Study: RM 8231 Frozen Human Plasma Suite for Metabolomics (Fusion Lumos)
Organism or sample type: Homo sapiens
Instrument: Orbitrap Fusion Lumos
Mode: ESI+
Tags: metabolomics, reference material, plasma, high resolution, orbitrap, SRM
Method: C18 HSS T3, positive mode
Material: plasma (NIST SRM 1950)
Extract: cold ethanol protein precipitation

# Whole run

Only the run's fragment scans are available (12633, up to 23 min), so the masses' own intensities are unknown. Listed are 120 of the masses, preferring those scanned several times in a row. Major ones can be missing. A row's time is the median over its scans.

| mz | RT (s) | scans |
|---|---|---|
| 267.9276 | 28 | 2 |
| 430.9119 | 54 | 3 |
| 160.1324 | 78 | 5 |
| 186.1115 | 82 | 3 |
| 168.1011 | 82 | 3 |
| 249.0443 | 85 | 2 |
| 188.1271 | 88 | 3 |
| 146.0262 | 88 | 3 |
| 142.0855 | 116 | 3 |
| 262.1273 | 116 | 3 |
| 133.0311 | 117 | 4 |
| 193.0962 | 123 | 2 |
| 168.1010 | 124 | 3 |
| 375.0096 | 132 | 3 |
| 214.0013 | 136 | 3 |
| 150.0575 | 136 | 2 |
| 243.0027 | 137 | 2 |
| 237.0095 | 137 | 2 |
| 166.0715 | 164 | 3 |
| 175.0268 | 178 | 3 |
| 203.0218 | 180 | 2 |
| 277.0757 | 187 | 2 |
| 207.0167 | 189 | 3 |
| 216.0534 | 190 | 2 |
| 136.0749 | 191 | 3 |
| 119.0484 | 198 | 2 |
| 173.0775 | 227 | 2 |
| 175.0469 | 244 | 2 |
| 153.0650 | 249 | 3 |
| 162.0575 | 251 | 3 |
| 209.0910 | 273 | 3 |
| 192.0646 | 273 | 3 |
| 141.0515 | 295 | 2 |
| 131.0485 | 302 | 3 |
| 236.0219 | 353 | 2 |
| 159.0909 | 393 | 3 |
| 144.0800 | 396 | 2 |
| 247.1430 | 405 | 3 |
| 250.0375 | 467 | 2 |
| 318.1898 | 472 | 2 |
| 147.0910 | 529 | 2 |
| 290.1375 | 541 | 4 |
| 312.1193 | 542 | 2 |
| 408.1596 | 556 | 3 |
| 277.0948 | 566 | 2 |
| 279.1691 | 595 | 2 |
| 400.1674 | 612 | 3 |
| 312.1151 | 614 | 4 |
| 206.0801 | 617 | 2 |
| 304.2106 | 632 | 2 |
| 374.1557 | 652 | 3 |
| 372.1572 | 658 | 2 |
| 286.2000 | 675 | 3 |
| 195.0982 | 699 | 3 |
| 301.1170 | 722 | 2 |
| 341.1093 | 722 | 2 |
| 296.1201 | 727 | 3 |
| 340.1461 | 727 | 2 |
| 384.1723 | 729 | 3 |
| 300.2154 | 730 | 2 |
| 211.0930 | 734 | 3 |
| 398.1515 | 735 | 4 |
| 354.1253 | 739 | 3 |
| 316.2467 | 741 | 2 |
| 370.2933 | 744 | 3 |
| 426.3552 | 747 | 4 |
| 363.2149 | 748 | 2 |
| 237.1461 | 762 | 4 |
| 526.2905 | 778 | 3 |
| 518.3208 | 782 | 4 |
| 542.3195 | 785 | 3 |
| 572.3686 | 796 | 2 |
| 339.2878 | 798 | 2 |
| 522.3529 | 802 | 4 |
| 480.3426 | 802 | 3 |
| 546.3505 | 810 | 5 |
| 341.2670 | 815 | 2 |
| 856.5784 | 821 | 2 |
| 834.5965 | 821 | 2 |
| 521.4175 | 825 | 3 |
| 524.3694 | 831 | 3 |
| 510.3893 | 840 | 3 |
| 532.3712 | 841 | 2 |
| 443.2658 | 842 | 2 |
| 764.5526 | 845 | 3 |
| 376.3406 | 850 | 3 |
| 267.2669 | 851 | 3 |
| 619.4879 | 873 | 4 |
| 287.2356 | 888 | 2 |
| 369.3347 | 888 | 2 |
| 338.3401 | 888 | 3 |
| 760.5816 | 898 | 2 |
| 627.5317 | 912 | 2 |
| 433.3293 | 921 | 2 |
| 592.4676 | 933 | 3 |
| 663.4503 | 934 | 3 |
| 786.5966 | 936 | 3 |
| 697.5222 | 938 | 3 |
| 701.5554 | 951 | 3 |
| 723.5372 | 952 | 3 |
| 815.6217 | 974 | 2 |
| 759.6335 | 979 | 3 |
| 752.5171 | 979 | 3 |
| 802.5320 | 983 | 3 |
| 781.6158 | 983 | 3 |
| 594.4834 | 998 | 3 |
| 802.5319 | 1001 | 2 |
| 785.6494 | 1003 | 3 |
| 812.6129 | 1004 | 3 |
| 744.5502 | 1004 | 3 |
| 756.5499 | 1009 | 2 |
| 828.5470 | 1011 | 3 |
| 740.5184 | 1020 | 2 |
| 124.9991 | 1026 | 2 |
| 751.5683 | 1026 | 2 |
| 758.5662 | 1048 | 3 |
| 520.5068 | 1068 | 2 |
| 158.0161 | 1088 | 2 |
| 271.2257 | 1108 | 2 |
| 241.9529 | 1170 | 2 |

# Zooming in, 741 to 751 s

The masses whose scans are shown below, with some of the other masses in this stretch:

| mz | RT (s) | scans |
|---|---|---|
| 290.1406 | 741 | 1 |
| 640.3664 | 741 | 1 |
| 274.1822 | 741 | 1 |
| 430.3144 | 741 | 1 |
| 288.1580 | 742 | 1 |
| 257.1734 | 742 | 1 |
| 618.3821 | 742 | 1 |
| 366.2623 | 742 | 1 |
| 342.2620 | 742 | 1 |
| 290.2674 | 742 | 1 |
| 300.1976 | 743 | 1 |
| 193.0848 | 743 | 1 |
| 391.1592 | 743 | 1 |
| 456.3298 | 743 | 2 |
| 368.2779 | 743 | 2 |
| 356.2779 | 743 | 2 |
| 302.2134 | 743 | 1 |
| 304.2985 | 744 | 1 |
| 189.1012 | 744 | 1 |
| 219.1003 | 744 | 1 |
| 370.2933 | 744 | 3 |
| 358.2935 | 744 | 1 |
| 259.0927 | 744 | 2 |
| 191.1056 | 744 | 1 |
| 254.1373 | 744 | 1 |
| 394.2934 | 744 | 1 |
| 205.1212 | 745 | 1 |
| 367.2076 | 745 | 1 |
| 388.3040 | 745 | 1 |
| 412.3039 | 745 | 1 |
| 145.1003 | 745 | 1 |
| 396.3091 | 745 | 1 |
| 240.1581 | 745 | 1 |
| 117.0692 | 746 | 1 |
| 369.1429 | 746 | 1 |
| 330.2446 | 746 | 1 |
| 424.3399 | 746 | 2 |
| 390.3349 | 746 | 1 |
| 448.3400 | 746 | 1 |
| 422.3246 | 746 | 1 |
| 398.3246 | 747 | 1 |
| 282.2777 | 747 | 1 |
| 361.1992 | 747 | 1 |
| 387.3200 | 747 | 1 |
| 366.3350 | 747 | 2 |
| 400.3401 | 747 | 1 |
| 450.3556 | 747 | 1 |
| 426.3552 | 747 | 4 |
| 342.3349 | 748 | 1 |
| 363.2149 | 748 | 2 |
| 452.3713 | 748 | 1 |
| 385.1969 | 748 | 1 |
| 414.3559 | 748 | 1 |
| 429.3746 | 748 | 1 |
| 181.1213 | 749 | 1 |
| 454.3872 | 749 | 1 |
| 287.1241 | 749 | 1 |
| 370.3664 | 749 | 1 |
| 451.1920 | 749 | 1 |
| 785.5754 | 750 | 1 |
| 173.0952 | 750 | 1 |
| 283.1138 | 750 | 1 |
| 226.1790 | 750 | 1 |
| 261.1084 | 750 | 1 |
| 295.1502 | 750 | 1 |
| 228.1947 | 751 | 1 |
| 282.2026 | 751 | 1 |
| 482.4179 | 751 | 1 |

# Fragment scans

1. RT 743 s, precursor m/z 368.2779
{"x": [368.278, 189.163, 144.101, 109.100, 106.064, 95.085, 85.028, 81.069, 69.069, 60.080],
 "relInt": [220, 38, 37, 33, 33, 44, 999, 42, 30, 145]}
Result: Lipid: CAR 14:2 (C21H37NO4, [M+H]+).
Assigned peaks: 60.080: C3H10N+; 81.069: C6H9+; 85.028: C4H5O2+; 95.085: C7H11+; 368.278: C21H38NO4+ (precursor)

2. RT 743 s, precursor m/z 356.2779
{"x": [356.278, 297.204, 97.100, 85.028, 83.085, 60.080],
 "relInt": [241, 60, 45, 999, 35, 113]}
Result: Level 3: CAR 13:1 | C20H37NO4 | [M+H]+. The chain is known only by its carbons and double bonds.
Assigned peaks: 60.080: C3H10N+; 85.028: C4H5O2+; 97.100: C7H13+; 297.204: C17H29O4+; 356.278: C20H38NO4+ (precursor)

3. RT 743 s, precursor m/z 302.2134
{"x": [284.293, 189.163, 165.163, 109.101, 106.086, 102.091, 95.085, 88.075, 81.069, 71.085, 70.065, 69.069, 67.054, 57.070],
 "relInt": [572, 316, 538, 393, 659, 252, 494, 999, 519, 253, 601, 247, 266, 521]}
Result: Best ion formula, uncertain: C16H32NO2S+. This spectrum alone may not be enough to confirm it. Confidence 0.67.
Structure candidates for C16H31NO2S [M+H]+, most likely first: 2-dodecyl-1,3-thiazolidine-4-carboxylic acid, CCCCCCCCCCCCC1NC(C(=O)O)CS1: 0.27; not listed: 0.73
Assigned peaks: 57.070: C4H9+; 67.054: C5H7+; 69.069: C5H9+; 70.065: C4H8N+; 71.085: C5H11+; 81.069: C6H9+; 88.075: C4H10NO+; 95.085: C7H11+; 102.091: C5H12NO+; 106.086: C4H12NO2+; 109.101: C8H13+; 165.163: C12H21+; 189.163: C14H21+

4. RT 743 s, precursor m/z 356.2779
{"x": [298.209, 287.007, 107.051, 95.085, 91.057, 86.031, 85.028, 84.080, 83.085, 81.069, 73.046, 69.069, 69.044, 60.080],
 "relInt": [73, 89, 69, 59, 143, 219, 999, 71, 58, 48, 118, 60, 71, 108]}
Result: Tentatively the lipid CAR 13:1 (C20H37NO4, [M+H]+). Confidence 0.53.
Assigned peaks: 60.080: C3H10N+; 69.069: C5H9+; 81.069: C6H9+; 83.085: C6H11+; 84.080: C5H10N+; 85.028: C4H5O2+; 95.085: C7H11+

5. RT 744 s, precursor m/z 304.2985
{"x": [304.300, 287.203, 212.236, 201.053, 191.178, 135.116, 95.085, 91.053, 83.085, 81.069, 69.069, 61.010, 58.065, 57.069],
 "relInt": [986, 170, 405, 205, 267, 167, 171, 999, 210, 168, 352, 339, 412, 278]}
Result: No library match. Candidate ion formulas, none certain: C21H38N+, score 0.60. If C21H38N+: fragment formulas: 212.236 C14H30N+, 191.178 C14H23+, 135.116 C10H15+, 95.085 C7H11+, 91.053 C7H7+, 83.085 C6H11+, 81.069 C6H9+, 69.069 C5H9+, 58.065 C3H8N+, 57.069 C4H9+.

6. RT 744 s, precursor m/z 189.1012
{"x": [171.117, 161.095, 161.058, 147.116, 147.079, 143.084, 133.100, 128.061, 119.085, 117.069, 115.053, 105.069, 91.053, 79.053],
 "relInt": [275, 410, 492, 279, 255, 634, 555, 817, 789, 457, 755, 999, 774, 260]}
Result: Ion C11H13N2O+, likely [M+H]+ of C11H12N2O; structure open. Confidence 0.77.
Assigned peaks: 79.053: C6H7+; 91.053: C7H7+; 105.069: C8H9+; 115.053: C9H7+; 117.069: C9H9+; 119.085: C9H11+; 128.061: C10H8+•; 133.100: C10H13+; 147.079: C10H11O+

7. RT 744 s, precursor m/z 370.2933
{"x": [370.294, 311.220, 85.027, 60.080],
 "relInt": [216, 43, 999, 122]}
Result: Ion C21H40NO4+, likely [M]+ of C21H40NO4; structure open. Confidence 0.89.
Assigned peaks: 60.080: C3H10N+; 85.027: C4H5O2+; 311.220: C18H31O4+; 370.294: C21H40NO4+ (precursor)

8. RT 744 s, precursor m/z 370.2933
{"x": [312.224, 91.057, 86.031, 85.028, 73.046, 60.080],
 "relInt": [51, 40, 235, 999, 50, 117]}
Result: acylcarnitine; CAR 14:1; C21H39NO4; [M+H]+.
Assigned peaks: 60.080: C3H10N+; 85.028: C4H5O2+

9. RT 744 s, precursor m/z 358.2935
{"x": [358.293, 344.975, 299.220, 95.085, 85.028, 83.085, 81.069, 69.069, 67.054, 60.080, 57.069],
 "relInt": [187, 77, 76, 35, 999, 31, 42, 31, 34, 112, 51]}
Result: Lipid: CAR 13:0 (C20H39NO4, [M+H]+).
Assigned peaks: 57.069: C4H9+; 60.080: C3H10N+; 81.069: C6H9+; 85.028: C4H5O2+; 299.220: C17H31O4+; 358.293: C20H40NO4+ (precursor)

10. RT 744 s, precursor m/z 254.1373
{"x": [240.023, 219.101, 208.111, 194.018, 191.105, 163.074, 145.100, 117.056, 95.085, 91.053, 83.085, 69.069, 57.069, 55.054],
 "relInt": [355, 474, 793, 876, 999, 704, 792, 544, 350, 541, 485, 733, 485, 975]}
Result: Ion formula C13H20NO4+; adduct and structure open. Confidence 1.00.
Assigned peaks: 55.054: C4H7+; 57.069: C4H9+; 69.069: C5H9+; 83.085: C6H11+; 91.053: C7H7+; 95.085: C7H11+; 145.100: C11H13+; 163.074: C10H11O2+; 191.105: C12H15O2+; 219.101: C13H15O3+

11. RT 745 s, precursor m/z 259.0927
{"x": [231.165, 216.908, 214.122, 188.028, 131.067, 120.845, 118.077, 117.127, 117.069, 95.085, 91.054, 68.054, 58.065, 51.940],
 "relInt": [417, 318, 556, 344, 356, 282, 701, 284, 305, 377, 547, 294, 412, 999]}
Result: Best ion formula, uncertain: C13H16NaO4+. A better scan would help confirm this. Some main peaks are unassigned, so the spectrum may be mixed.

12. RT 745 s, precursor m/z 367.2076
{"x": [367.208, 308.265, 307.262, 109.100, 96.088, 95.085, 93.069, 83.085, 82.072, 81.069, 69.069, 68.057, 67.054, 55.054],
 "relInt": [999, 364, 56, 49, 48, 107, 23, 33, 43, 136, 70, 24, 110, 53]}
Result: Best ion formula, uncertain: C18H32NaO6+. This spectrum alone may not be enough to confirm it. Confidence 0.62.
Assigned peaks: 55.054: C4H7+; 67.054: C5H7+; 69.069: C5H9+; 81.069: C6H9+; 83.085: C6H11+; 93.069: C7H9+; 95.085: C7H11+; 109.100: C8H13+; 367.208: C18H32NaO6+ (precursor)

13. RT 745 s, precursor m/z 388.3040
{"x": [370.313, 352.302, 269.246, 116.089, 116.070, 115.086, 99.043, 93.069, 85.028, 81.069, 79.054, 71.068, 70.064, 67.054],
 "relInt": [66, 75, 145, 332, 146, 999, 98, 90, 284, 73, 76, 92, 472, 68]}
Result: Best ion formula, uncertain: C21H42NO5+. Another ion of the same compound would help confirm this.

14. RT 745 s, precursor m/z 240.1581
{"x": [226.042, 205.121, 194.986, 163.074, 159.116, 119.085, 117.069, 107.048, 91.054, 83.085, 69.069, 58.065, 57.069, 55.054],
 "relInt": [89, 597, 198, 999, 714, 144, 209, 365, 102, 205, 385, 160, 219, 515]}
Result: [M+NH4]+ of C13H18O3; best candidate, uncertain: 2-Hydroxyibuprofen, CC(C(=O)O)c1ccc(CC(C)(C)O)cc1. Confidence 0.58.
Structure candidates for C13H18O3 [M+NH4]+, most likely first: 2-Hydroxyibuprofen, CC(C(=O)O)c1ccc(CC(C)(C)O)cc1: 0.58; 2-[4-(3-hydroxybutyl)phenyl]propanoic acid, CC(O)CCc1ccc(C(C)C(=O)O)cc1: 0.04; not listed: 0.38
Assigned peaks: 55.054: C4H7+; 57.069: C4H9+; 69.069: C5H9+; 83.085: C6H11+; 91.054: C7H7+; 107.048: C7H7O+; 117.069: C9H9+; 119.085: C9H11+; 159.116: C12H15+; 163.074: C10H11O2+; 205.121: C13H17O2+

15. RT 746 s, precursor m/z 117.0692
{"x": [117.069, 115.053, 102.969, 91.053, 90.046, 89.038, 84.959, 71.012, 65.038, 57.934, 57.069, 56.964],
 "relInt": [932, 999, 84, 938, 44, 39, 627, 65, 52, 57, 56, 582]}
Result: Ion formula C9H9+; adduct and structure open. A better scan would help confirm this.

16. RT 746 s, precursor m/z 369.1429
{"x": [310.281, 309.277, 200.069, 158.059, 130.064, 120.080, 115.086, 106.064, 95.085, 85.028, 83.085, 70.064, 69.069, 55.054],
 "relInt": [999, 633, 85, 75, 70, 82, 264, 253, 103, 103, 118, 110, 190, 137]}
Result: Ion formula C20H21N2O5+; adduct and structure open. A better scan would help confirm this.

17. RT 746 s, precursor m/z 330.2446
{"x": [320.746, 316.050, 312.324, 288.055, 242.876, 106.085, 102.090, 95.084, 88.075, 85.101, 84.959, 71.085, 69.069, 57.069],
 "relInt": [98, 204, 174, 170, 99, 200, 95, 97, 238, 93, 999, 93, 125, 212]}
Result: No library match. Formula: undetermined. Small ions: 106.085 C4H12NO2+, 102.090 C5H12NO+, 95.084 C7H11+, 88.075 C4H10NO+, 85.101 C6H13+, 71.085 C5H11+, 69.069 C5H9+, 57.069 C4H9+.

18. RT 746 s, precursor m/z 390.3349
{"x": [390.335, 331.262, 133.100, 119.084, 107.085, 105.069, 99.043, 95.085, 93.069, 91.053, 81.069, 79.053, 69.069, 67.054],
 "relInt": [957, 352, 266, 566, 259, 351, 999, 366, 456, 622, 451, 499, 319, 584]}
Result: Probably FA 20:4 ester of choline, C25H44NO2, as [M]+. Confidence 0.72.
Assigned peaks: 67.054: C5H7+; 69.069: C5H9+; 79.053: C6H7+; 81.069: C6H9+; 91.053: C7H7+; 93.069: C7H9+; 95.085: C7H11+; 99.043: C5H7O2+; 105.069: C8H9+; 107.085: C8H11+; 119.084: C9H11+; 133.100: C10H13+; 390.335: C25H44NO2+ (precursor)

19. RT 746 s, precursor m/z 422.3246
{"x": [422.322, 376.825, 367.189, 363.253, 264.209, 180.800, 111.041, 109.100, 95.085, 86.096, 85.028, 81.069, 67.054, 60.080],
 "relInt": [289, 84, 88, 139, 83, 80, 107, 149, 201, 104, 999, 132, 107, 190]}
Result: Ion formula C25H44NO4+; adduct and structure open. Confidence 1.00. Class: Fatty Acyls.
Assigned peaks: 60.080: C3H10N+; 67.054: C5H7+; 81.069: C6H9+; 85.028: C4H5O2+; 86.096: C5H12N+; 95.085: C7H11+; 109.100: C8H13+; 422.322: C25H44NO4+ (precursor)

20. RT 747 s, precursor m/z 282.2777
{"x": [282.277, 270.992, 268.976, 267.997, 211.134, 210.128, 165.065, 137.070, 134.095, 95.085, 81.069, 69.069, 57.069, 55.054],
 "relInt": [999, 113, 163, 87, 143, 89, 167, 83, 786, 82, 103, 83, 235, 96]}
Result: Ion formula C18H36NO+; adduct and structure open.

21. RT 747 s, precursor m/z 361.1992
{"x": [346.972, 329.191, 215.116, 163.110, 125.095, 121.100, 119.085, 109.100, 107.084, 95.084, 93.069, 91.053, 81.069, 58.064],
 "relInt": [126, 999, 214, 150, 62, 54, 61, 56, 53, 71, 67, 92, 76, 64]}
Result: Best ion formula, uncertain: C21H29O5+. Some main peaks are unassigned, so the spectrum may be mixed.

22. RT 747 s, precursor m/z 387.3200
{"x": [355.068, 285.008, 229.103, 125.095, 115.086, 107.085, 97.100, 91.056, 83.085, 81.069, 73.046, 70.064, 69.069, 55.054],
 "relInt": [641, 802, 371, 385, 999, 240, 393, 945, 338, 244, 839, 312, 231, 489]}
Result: Elutes with scan 8, and together they fit one molecule, C21H39NO4, as [M+H]+ there and [M+NH4]+ here. So this ion is probably C21H43N2O4+.
Assigned peaks: 55.054: C4H7+; 69.069: C5H9+; 70.064: C4H8N+; 81.069: C6H9+; 83.085: C6H11+; 97.100: C7H13+; 107.085: C8H11+; 115.086: C5H11N2O+; 125.095: C8H13O+

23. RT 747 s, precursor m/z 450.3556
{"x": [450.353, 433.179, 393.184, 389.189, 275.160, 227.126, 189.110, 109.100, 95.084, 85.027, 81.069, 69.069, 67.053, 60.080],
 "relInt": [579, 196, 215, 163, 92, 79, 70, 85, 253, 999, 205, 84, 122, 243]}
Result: Level 3: CAR 20:3 | C27H47NO4 | [M+H]+. The chain is known only by its carbons and double bonds.
Assigned peaks: 60.080: C3H10N+; 67.053: C5H7+; 69.069: C5H9+; 81.069: C6H9+; 85.027: C4H5O2+; 95.084: C7H11+; 109.100: C8H13+; 189.110: C9H17O4+; 227.126: C12H19O4+; 450.353: C27H48NO4+ (precursor)

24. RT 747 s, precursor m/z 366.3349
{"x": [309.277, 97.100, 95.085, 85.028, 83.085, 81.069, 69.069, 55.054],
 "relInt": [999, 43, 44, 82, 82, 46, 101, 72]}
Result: Ion formula C23H44NO2+; adduct and structure open. Confidence 1.00.
Assigned peaks: 55.054: C4H7+; 69.069: C5H9+; 81.069: C6H9+; 83.085: C6H11+; 85.028: C4H5O2+; 95.085: C7H11+; 97.100: C7H13+; 309.277: C20H37O2+

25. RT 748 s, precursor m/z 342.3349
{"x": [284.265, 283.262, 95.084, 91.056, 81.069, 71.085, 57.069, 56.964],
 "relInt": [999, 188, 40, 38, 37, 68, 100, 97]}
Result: Ion formula C21H44NO2+; adduct and structure open. Some main peaks are unassigned, so the spectrum may be mixed.

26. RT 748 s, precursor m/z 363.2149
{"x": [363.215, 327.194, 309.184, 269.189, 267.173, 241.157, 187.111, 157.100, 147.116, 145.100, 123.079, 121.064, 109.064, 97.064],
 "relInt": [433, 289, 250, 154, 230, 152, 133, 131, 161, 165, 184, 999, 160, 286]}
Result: Putatively Hydrocortisone (C21H30O5, [M+H]+): CC12CCC(=O)C=C1CCC1C2C(O)CC2(C)C1CCC2(O)C(=O)CO. Compound class: Steroids and steroid derivatives.
Assigned peaks: 97.064: C6H9O+; 109.064: C7H9O+; 121.064: C8H9O+; 123.079: C8H11O+; 145.100: C11H13+; 147.116: C11H15+; 157.100: C12H13+; 187.111: C13H15O+; 241.157: C17H21O+; 267.173: C19H23O+; 269.189: C19H25O+; 309.184: C21H25O2+; 327.194: C21H27O3+; 363.215: C21H31O5+ (precursor)

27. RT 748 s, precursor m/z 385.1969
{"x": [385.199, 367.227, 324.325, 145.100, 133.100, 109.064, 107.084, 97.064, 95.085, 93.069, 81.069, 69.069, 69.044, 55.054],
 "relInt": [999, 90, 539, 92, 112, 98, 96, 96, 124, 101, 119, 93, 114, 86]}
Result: Appears at about the same time as scan 26, and together they fit one molecule, C21H30O5, as [M+H]+ there and [M+Na]+ here. Going by this scan only: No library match. Formula: undetermined. Small ions: 145.100 C11H13+, 133.100 C10H13+, 109.064 C7H9O+, 107.084 C8H11+, 97.064 C6H9O+, 95.085 C7H11+, 93.069 C7H9+, 81.069 C6H9+, 69.069 C5H9+, 69.044 C3H5N2+, 55.054 C4H7+.

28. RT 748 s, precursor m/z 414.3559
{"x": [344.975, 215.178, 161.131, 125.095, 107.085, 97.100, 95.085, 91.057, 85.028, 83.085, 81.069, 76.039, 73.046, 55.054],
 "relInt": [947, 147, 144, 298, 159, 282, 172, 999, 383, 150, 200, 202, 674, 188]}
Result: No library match. Formula: undetermined. Small ions: 161.131 C12H17+, 125.095 C8H13O+, 107.085 C8H11+, 97.100 C7H13+, 95.085 C7H11+, 85.028 C4H5O2+, 83.085 C6H11+, 81.069 C6H9+, 76.039 C2H6NO2+, 55.054 C4H7+.

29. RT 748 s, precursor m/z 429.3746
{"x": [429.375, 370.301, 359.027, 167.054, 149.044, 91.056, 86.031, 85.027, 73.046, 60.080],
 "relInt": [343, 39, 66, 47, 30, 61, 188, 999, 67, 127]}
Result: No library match. Formula: undetermined. Small ions: 85.027 C4H5O2+, 60.080 C3H10N+. Possible markers: 85.027 (the acylcarnitine marker).

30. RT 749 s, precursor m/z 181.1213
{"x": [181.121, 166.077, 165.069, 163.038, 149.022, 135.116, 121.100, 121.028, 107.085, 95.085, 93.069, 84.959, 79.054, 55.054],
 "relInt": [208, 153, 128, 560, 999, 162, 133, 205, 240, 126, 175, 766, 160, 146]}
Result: Ion formula C11H17O2+; adduct and structure open. A better scan would help confirm this. Some main peaks are unassigned, so the spectrum may be mixed.

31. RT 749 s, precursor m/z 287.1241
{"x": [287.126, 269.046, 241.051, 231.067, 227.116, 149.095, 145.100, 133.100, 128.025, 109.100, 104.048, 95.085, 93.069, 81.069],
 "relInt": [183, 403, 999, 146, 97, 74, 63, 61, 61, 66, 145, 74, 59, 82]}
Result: Best ion formula, uncertain: C15H20NaO4+. A better scan would help confirm this. Some main peaks are unassigned, so the spectrum may be mixed.

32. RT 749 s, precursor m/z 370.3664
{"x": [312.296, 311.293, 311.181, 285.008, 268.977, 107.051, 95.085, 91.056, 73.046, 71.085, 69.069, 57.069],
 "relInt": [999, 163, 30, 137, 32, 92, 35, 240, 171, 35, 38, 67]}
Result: Best ion formula, uncertain: C23H48NO2+. Some main peaks are unassigned, so the spectrum may be mixed.

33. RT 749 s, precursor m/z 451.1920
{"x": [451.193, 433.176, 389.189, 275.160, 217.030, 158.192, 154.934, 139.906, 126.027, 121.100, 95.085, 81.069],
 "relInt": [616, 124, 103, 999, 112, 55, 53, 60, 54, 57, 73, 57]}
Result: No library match. Candidate ion formulas, none certain: C21H32NaO9+, score 0.34. Precursor loses C6H8O6 to 275.160. Small ions: 121.100 C9H13+, 95.085 C7H11+.

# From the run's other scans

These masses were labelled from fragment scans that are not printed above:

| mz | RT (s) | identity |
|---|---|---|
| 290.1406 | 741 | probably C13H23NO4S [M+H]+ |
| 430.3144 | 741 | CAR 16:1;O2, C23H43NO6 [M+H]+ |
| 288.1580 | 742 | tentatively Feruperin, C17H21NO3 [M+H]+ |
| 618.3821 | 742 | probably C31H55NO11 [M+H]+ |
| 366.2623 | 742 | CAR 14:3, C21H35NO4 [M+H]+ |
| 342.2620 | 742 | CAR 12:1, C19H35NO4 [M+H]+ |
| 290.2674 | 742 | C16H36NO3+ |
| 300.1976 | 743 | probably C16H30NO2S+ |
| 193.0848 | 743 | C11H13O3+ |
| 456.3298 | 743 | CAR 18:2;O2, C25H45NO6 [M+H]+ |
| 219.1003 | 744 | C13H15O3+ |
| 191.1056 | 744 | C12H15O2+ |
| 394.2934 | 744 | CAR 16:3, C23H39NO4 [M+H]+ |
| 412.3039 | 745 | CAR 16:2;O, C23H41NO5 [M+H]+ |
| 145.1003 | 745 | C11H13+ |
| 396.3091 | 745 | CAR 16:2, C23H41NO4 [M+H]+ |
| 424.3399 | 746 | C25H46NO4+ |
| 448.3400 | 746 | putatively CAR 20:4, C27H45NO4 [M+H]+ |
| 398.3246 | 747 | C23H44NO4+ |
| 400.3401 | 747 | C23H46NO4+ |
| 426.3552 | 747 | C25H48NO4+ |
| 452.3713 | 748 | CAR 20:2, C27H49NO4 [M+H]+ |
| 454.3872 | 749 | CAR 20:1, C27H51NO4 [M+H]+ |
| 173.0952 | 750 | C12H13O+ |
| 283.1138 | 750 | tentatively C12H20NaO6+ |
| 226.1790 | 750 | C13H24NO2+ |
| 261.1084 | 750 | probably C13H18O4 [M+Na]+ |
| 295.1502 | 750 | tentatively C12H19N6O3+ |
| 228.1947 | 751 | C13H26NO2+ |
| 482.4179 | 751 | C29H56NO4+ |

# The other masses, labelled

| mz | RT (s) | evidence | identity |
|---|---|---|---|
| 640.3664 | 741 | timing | probably [M+Na]+ of the molecule that gives 618.3821 (C31H55NO11) |
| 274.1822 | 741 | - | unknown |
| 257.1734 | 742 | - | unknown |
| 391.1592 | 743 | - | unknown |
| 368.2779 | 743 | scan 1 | CAR 14:2, C21H37NO4 [M+H]+ |
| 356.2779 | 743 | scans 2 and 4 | CAR 13:1, C20H37NO4 [M+H]+ |
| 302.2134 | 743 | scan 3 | tentatively C16H32NO2S+ |
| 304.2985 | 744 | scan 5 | unknown |
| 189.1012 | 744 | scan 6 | probably C11H12N2O [M+H]+ |
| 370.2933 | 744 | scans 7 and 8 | CAR 14:1, C21H39NO4 [M+H]+ |
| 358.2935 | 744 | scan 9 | CAR 13:0, C20H39NO4 [M+H]+ |
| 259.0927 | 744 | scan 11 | tentatively C13H16NaO4+ (the spectrum may be mixed) |
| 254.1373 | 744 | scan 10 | C13H20NO4+ |
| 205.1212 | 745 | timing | probably [M+H-H2O]+ of the molecule that gives 240.1581 (tentatively 2-Hydroxyibuprofen) |
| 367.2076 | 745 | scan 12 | tentatively C18H32NaO6+ |
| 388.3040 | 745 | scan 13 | tentatively C21H42NO5+ |
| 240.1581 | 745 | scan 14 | tentatively 2-Hydroxyibuprofen, C13H18O3 [M+NH4]+ |
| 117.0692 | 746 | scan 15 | probably C9H9+ |
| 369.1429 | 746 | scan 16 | probably C20H21N2O5+ |
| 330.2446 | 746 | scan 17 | unknown |
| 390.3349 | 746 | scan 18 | likely FA 20:4 ester of choline, C25H44NO2 [M]+ |
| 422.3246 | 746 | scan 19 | C25H44NO4+ |
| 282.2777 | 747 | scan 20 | probably C18H36NO+ |
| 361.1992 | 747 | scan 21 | tentatively C21H29O5+ (the spectrum may be mixed) |
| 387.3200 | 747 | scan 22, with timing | probably [M+NH4]+ of the molecule that gives 370.2933 (CAR 14:1) |
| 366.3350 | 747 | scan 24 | C23H44NO2+ |
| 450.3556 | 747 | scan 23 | CAR 20:3, C27H47NO4 [M+H]+ |
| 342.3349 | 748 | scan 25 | probably C21H44NO2+ (the spectrum may be mixed) |
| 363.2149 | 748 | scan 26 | putatively Hydrocortisone, C21H30O5 [M+H]+ |
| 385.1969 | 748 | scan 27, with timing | probably [M+Na]+ of the molecule that gives 363.2149 (putatively Hydrocortisone) |
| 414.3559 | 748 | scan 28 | unknown |
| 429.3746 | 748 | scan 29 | unknown |
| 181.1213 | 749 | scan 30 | probably C11H17O2+ (the spectrum may be mixed) |
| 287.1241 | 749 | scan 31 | tentatively C15H20NaO4+ (the spectrum may be mixed) |
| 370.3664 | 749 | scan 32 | tentatively C23H48NO2+ (the spectrum may be mixed) |
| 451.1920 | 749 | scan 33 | unknown |
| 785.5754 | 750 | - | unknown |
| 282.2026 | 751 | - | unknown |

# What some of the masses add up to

- At 742 s, 2 masses probably come from one molecule, C31H55NO11: 618.3821 [M+H]+ and 640.3664 [M+Na]+.
- At 744 s, 2 masses probably come from one molecule, CAR 14:1 (C21H39NO4): 370.2933 [M+H]+ and 387.3200 [M+NH4]+.
- At 745 s, 2 masses probably come from one molecule, tentatively 2-Hydroxyibuprofen (C13H18O3): 240.1581 [M+NH4]+ and 205.1212 [M+H-H2O]+.
- At 748 s, 2 masses probably come from one molecule, putatively Hydrocortisone (C21H30O5): 363.2149 [M+H]+ and 385.1969 [M+Na]+.